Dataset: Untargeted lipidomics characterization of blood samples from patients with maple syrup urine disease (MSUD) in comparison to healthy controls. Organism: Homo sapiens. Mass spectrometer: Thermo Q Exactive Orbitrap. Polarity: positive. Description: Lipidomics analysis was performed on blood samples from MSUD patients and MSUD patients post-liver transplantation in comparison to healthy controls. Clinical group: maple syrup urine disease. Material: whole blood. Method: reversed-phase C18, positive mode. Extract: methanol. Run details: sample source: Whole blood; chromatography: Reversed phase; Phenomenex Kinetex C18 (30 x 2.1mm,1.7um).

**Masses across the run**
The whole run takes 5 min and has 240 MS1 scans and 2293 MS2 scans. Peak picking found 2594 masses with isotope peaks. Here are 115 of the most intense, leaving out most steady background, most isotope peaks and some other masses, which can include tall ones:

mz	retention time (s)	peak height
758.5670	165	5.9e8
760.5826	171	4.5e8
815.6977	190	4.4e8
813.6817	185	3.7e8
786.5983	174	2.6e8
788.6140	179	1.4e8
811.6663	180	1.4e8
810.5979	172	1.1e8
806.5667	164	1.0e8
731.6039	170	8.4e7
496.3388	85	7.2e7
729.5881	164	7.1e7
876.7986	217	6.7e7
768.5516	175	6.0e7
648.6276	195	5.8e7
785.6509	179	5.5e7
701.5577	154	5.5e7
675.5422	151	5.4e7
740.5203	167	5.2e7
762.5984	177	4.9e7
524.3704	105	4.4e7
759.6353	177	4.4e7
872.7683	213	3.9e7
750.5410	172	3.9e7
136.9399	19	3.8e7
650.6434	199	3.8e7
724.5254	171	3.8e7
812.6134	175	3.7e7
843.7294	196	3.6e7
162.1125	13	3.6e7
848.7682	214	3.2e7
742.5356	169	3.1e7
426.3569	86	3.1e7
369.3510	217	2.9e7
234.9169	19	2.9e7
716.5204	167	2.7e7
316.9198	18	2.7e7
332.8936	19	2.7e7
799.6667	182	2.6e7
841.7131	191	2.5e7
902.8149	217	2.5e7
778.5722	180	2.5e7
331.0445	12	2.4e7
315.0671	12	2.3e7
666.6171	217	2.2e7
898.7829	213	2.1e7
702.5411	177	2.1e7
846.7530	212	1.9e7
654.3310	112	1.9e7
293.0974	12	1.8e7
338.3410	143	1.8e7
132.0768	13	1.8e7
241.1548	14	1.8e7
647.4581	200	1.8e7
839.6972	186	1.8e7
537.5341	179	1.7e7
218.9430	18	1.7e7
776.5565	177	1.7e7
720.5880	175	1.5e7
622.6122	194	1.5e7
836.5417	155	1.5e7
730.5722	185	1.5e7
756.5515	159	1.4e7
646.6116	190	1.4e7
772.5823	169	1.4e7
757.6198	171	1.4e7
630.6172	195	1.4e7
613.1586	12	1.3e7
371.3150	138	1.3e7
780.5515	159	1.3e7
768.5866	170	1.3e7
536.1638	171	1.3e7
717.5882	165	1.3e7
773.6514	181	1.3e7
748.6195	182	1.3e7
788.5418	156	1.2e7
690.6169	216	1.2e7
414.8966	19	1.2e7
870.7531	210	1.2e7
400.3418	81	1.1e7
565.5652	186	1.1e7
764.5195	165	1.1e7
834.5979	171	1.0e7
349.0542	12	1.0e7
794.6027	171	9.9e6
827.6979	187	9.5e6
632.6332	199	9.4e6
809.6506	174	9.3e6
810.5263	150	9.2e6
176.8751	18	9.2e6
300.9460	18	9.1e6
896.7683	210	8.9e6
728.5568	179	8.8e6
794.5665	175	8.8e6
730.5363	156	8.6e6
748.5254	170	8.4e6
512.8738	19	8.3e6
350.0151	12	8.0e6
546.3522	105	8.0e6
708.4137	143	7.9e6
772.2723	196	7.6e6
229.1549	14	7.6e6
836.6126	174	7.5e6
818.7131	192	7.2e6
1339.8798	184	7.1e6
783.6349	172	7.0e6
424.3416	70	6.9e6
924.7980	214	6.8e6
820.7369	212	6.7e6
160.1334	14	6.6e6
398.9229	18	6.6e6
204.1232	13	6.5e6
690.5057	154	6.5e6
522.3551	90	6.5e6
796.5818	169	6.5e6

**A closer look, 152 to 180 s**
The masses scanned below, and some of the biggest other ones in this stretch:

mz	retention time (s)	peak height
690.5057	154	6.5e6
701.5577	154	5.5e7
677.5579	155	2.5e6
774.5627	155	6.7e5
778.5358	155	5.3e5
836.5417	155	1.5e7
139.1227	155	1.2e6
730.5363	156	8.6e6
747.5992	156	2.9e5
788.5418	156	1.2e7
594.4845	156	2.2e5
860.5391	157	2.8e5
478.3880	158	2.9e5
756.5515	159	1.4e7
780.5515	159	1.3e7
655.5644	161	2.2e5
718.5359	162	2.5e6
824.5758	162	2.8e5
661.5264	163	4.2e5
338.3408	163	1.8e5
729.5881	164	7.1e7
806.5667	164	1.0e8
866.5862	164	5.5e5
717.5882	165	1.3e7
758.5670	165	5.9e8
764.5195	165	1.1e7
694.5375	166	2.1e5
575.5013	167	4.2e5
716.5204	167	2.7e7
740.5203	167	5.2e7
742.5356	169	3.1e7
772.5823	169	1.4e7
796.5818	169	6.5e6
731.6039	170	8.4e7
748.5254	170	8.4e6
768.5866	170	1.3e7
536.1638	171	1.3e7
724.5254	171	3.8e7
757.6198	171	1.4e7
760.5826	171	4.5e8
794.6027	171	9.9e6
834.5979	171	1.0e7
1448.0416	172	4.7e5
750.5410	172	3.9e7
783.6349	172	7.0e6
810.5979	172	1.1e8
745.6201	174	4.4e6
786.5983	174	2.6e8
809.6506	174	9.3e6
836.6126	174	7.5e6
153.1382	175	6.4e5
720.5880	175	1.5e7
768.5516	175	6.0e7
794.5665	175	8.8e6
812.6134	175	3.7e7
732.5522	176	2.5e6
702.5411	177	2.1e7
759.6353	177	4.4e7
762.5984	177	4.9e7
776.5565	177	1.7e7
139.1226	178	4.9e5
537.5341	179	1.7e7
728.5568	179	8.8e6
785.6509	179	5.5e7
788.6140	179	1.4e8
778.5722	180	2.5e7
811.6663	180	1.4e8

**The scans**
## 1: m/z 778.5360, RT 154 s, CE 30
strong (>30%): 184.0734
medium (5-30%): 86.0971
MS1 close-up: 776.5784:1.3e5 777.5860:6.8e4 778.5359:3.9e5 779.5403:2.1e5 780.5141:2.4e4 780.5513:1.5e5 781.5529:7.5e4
phosphatidylcholine; PC 36:6; C44H76NO8P; [M+H]+.
Peaks: m/z 86.0971 C5H12N+ | m/z 184.0734 C5H15NO4P+

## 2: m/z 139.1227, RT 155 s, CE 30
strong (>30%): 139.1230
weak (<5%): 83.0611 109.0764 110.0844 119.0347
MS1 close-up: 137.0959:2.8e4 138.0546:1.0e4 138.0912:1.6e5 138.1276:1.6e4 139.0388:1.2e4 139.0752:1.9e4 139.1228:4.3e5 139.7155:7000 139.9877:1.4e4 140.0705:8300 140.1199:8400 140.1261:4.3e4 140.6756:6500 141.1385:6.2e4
C8H15N2+; most likely C8H14N2 as [M+H]+. No structure assigned. (p = 0.81).
Peaks: m/z 83.0611 C4H7N2+ (loss of C4H8) | m/z 109.0764 C6H9N2+ (loss of C2H6) | m/z 139.1230 precursor

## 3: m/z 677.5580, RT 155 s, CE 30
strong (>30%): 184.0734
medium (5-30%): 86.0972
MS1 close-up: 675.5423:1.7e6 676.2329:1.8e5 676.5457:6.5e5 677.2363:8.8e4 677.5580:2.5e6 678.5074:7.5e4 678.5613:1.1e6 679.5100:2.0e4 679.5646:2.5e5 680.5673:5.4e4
Lipid: SM 32:0;O2 (C37H77N2O6P, [M+H]+).
Peaks: m/z 86.0972 C5H12N+ | m/z 184.0734 C5H15NO4P+

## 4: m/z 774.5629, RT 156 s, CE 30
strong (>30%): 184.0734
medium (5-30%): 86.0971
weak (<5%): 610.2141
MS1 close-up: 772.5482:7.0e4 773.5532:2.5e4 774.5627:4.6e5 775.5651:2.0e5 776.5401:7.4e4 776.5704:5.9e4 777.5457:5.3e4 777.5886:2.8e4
C42H81NO9P+; most likely C42H80NO9P as [M+H]+. No structure assigned. This scan alone may not settle the call. (p = 0.71).
Peaks: m/z 86.0971 C5H12N+ | m/z 184.0734 C5H15NO4P+

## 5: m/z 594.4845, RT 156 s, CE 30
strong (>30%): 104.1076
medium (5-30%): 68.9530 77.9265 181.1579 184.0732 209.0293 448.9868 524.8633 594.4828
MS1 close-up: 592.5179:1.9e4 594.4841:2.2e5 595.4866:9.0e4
Probably LPC O-24:0, C32H68NO6P, as [M+H]+. (p = 0.72).
Peaks: m/z 104.1076 C5H14NO+ | m/z 184.0732 C5H15NO4P+ | m/z 594.4828 precursor

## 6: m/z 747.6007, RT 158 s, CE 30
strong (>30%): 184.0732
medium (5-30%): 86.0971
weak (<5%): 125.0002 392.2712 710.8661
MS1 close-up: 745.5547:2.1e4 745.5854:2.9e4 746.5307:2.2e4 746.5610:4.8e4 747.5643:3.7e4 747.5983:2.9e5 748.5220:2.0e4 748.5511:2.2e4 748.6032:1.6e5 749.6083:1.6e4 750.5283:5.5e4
Ion formula probably C41H84N2O7P+. This scan alone may not settle the call. (p = 0.79).
Peaks: m/z 86.0971 C5H12N+ | m/z 125.0002 C2H6O4P+ | m/z 184.0732 C5H15NO4P+

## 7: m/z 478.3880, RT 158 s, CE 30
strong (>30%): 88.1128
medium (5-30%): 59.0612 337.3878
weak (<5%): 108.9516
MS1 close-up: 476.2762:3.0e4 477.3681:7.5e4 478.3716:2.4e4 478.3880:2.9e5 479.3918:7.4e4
Ion formula probably C29H52NO4+. (p = 0.81). Likely class: Steroids and steroid derivatives.
Peaks: m/z 88.1128 C5H14N+

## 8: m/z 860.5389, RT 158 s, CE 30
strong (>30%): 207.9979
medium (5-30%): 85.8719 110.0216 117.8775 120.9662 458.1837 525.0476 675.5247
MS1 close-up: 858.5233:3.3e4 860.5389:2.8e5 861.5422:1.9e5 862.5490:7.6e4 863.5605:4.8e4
Ion formula probably C46H80NNaO10P+. Another ion of the same compound would help confirm this. (p = 0.86).
Peaks: m/z 110.0216 C3H5NNaO2+

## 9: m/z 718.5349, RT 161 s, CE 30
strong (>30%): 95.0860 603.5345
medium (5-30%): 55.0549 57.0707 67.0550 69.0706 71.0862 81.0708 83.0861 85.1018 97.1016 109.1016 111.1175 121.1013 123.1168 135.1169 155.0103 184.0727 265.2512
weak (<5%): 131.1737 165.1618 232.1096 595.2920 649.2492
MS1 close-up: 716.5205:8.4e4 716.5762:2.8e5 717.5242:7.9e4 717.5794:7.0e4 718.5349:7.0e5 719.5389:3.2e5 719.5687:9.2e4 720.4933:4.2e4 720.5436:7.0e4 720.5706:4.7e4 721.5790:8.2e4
The ion is C39H77NO8P+. (p = 0.99). Likely class: Glycerophospholipids.
Peaks: m/z 55.0549 C4H7+ | m/z 57.0707 C4H9+ | m/z 67.0550 C5H7+ | m/z 69.0706 C5H9+ | m/z 71.0862 C5H11+ | m/z 81.0708 C6H9+ | m/z 83.0861 C6H11+ | m/z 85.1018 C6H13+ | m/z 95.0860 C7H11+ | m/z 97.1016 C7H13+ | m/z 109.1016 C8H13+ | m/z 111.1175 C8H15+ | m/z 121.1013 C9H13+ | m/z 123.1168 C9H15+ | m/z 135.1169 C10H15+ | m/z 155.0103 C3H8O5P+ | m/z 232.1096 C10H19NO3P+

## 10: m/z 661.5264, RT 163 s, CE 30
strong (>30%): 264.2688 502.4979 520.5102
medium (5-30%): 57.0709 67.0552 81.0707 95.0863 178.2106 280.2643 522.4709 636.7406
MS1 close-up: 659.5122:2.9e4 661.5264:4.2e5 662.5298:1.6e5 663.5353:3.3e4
Probably PE-Cer 34:1;O2, C36H73N2O6P, as [M+H]+. (p = 0.80).
Peaks: m/z 57.0709 C4H9+ | m/z 67.0552 C5H7+ | m/z 81.0707 C6H9+ | m/z 95.0863 C7H11+ | m/z 264.2688 C18H34N+ | m/z 280.2643 C18H34NO+ | m/z 502.4979 C34H64NO+ | m/z 520.5102 C34H66NO2+

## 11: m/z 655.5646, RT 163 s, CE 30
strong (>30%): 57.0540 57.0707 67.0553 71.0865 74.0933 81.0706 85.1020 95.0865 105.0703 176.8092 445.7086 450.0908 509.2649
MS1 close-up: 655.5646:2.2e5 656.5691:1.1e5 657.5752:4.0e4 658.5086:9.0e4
Ion formula probably C43H75O4+.
Peaks: m/z 57.0707 C4H9+ | m/z 67.0553 C5H7+ | m/z 71.0865 C5H11+ | m/z 81.0706 C6H9+ | m/z 85.1020 C6H13+ | m/z 95.0865 C7H11+ | m/z 105.0703 C8H9+

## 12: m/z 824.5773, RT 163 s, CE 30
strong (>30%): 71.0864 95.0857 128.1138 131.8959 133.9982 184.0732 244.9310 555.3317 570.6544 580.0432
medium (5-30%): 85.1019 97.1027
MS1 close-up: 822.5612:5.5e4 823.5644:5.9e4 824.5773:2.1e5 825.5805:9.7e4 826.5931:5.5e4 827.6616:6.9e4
C46H83NO9P+; most likely C46H82NO9P as [M+H]+. No structure assigned. This scan alone may not settle the call. (p = 0.75).
Peaks: m/z 71.0864 C5H11+ | m/z 85.1019 C6H13+ | m/z 95.0857 C7H11+ | m/z 184.0732 C5H15NO4P+ | m/z 555.3317 C29H50NO7P+•

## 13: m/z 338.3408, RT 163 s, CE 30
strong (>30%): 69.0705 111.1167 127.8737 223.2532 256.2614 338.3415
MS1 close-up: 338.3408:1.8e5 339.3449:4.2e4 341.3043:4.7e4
Ion formula probably C22H44NO+. May be an in-source fragment.

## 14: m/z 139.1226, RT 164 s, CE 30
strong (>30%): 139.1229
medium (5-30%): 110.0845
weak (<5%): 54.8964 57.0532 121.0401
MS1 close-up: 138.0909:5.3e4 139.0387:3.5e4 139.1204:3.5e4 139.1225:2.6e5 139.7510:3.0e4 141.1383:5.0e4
C8H15N2+; most likely C8H14N2 as [M+H]+. No structure assigned.

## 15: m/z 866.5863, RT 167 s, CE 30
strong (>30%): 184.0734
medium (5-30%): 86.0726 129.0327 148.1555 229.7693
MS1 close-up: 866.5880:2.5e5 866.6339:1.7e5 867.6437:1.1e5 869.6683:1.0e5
Ion formula probably C48H85NO10P+. (p = 0.64).
Peaks: m/z 184.0734 C5H15NO4P+

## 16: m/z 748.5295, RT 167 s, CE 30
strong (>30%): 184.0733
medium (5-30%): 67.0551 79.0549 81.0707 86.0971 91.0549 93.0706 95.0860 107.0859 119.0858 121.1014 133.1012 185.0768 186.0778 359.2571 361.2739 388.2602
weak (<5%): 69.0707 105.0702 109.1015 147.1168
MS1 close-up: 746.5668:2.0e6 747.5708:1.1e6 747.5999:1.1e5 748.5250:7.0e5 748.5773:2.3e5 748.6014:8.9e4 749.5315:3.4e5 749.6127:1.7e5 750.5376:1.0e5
The ion is C43H75NO7P+. (p = 0.95). Likely class: Glycerophospholipids. This scan alone may not settle the call.
Peaks: m/z 67.0551 C5H7+ | m/z 69.0707 C5H9+ | m/z 79.0549 C6H7+ | m/z 81.0707 C6H9+ | m/z 86.0971 C5H12N+ | m/z 91.0549 C7H7+ | m/z 93.0706 C7H9+ | m/z 95.0860 C7H11+ | m/z 105.0702 C8H9+ | m/z 107.0859 C8H11+ | m/z 109.1015 C8H13+ | m/z 119.0858 C9H11+ | m/z 121.1014 C9H13+ | m/z 133.1012 C10H13+ | m/z 147.1168 C11H15+ | m/z 184.0733 C5H15NO4P+ | m/z 361.2739 C23H37O3+

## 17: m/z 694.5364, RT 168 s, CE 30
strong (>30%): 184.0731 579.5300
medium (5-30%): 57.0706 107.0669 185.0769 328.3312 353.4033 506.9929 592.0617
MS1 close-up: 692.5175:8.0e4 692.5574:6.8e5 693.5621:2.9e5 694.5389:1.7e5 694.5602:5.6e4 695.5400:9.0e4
Ion formula probably C37H77NO8P+.

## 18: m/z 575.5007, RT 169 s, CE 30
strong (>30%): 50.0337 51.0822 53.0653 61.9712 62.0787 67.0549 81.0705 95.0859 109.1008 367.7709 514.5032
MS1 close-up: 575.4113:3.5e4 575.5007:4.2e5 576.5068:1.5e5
Ion formula probably C37H67O4+. This spectrum alone may not be enough to confirm it. Much of the strong signal is not assigned to this ion.

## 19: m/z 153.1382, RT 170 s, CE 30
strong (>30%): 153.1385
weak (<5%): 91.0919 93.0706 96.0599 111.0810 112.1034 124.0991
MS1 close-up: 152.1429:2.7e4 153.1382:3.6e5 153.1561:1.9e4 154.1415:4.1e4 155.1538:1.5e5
The ion is C9H17N2+. This scan alone may not settle the call.

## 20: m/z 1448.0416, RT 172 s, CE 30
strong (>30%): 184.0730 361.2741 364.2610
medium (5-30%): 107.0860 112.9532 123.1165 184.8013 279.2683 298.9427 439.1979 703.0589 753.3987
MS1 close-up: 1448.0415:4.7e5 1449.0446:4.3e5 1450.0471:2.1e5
Probably PE O-36:5, C41H74NO7P, as [2M+H]+. Another ion of the same compound would help confirm this. (p = 0.88).
Peaks: m/z 107.0860 C8H11+ | m/z 123.1165 C9H15+ | m/z 279.2683 C19H35O+ | m/z 361.2741 C23H37O3+ | m/z 364.2610 C18H39NO4P+

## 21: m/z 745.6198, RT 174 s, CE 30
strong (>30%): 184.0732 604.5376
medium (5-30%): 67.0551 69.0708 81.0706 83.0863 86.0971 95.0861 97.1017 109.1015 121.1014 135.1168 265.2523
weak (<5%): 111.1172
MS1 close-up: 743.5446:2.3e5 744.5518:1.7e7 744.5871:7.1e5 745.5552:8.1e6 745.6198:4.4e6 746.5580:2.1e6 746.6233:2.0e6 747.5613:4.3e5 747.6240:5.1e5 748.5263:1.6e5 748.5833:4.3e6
Probably SM 37:1;O2, C42H85N2O6P, as [M+H]+. (p = 0.74) The spectrum may be mixed.
Peaks: m/z 67.0551 C5H7+ | m/z 69.0708 C5H9+ | m/z 81.0706 C6H9+ | m/z 83.0863 C6H11+ | m/z 86.0971 C5H12N+ | m/z 95.0861 C7H11+ | m/z 97.1017 C7H13+ | m/z 109.1015 C8H13+ | m/z 111.1172 C8H15+ | m/z 121.1014 C9H13+ | m/z 135.1168 C10H15+ | m/z 184.0732 C5H15NO4P+

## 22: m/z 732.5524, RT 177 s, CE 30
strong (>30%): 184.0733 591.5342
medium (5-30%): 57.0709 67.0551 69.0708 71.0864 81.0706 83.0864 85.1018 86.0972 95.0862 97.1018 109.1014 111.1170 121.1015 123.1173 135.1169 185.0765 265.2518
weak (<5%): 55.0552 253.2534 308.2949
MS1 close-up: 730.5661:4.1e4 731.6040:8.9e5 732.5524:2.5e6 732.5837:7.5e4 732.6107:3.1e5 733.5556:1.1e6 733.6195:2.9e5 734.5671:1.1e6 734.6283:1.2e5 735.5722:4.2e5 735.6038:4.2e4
The ion is C40H79NO8P+. (p = 1.00). Likely class: Glycerophospholipids.
Peaks: m/z 55.0552 C4H7+ | m/z 57.0709 C4H9+ | m/z 67.0551 C5H7+ | m/z 69.0708 C5H9+ | m/z 71.0864 C5H11+ | m/z 81.0706 C6H9+ | m/z 83.0864 C6H11+ | m/z 85.1018 C6H13+ | m/z 86.0972 C5H12N+ | m/z 95.0862 C7H11+ | m/z 97.1018 C7H13+ | m/z 109.1014 C8H13+ | m/z 111.1170 C8H15+ | m/z 121.1015 C9H13+ | m/z 123.1173 C9H15+ | m/z 135.1169 C10H15+ | m/z 184.0733 C5H15NO4P+ | m/z 253.2534 C17H33O+ | m/z 308.2949 C20H38NO+

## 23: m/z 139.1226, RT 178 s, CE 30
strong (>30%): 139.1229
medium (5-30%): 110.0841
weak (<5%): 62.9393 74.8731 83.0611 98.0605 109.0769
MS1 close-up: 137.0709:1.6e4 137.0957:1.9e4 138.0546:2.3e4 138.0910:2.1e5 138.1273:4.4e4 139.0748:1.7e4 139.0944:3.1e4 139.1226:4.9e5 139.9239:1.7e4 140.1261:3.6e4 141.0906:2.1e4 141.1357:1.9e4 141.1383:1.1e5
The ion is C8H15N2+. (p = 1.00).
Peaks: m/z 83.0611 C4H7N2+ (loss of C4H8) | m/z 109.0769 C6H9N2+ (loss of C2H6) | m/z 139.1229 precursor
Candidates, with the chance of each: C4mim, CCCCn1cc[n+](C)c1 as [M]+ (0.20) | 5-butan-2-yl-2-methyl-1H-imidazole, CCC(C)c1cnc(C)[nH]1 as [M+H]+ (0.09) | 5-butan-2-yl-1-methylimidazole, CCC(C)c1cncn1C as [M+H]+ (0.05) | none of these (0.66)

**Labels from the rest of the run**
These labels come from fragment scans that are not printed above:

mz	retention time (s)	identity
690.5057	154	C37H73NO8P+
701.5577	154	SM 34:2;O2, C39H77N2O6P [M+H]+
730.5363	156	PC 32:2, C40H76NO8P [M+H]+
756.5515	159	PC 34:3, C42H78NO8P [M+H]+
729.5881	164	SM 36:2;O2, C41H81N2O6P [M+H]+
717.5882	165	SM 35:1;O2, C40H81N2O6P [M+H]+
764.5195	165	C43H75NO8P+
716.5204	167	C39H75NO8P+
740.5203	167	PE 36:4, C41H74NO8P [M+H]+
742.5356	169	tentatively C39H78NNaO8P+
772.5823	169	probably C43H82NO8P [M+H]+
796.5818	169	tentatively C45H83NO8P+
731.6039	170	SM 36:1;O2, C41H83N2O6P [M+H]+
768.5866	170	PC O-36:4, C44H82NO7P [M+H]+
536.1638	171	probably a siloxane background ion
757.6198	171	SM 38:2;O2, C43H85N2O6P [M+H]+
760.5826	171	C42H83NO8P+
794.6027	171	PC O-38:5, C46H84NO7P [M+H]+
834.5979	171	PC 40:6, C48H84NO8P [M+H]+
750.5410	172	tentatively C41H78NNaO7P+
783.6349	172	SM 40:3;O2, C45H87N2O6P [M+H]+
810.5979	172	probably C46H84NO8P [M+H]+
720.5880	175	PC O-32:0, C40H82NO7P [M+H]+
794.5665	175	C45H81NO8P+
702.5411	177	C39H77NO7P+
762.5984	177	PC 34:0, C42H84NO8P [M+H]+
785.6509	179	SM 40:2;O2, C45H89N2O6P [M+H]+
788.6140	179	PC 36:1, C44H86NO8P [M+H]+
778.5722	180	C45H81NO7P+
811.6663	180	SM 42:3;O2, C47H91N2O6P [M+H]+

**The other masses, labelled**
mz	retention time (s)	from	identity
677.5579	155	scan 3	SM 32:0;O2, C37H77N2O6P [M+H]+
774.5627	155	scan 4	probably C42H80NO9P [M+H]+
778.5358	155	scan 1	PC 36:6, C44H76NO8P [M+H]+
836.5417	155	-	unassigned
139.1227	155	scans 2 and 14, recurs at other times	probably C8H14N2 [M+H]+ (perhaps background, or a peak's tail)
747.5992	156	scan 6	tentatively C41H84N2O7P+
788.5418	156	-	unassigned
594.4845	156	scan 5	likely LPC O-24:0, C32H68NO6P [M+H]+
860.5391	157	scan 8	tentatively C46H80NNaO10P+
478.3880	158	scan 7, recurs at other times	tentatively C29H52NO4+ (perhaps background, or a peak's tail)
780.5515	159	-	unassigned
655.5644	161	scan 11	tentatively C43H75O4+
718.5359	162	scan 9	C39H77NO8P+
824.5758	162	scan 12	probably C46H82NO9P [M+H]+
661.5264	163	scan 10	likely PE-Cer 34:1;O2, C36H73N2O6P [M+H]+
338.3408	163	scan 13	tentatively C22H44NO+
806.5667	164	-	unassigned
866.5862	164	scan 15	tentatively C48H85NO10P+
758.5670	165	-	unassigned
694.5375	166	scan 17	tentatively C37H77NO8P+
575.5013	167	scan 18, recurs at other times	tentatively C37H67O4+ (the spectrum may be mixed) (perhaps background, or a peak's tail)
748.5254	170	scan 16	probably C43H75NO7P+
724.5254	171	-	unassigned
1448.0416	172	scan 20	likely PE O-36:5, C41H74NO7P [2M+H]+
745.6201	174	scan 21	likely SM 37:1;O2, C42H85N2O6P [M+H]+ (the spectrum may be mixed)
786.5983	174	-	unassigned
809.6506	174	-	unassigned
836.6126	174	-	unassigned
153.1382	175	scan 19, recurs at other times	probably C9H17N2+ (perhaps background, or a peak's tail)
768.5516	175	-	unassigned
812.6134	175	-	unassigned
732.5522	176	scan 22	C40H79NO8P+
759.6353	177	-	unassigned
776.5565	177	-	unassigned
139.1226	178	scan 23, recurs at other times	C8H15N2+ (perhaps background, or a peak's tail)
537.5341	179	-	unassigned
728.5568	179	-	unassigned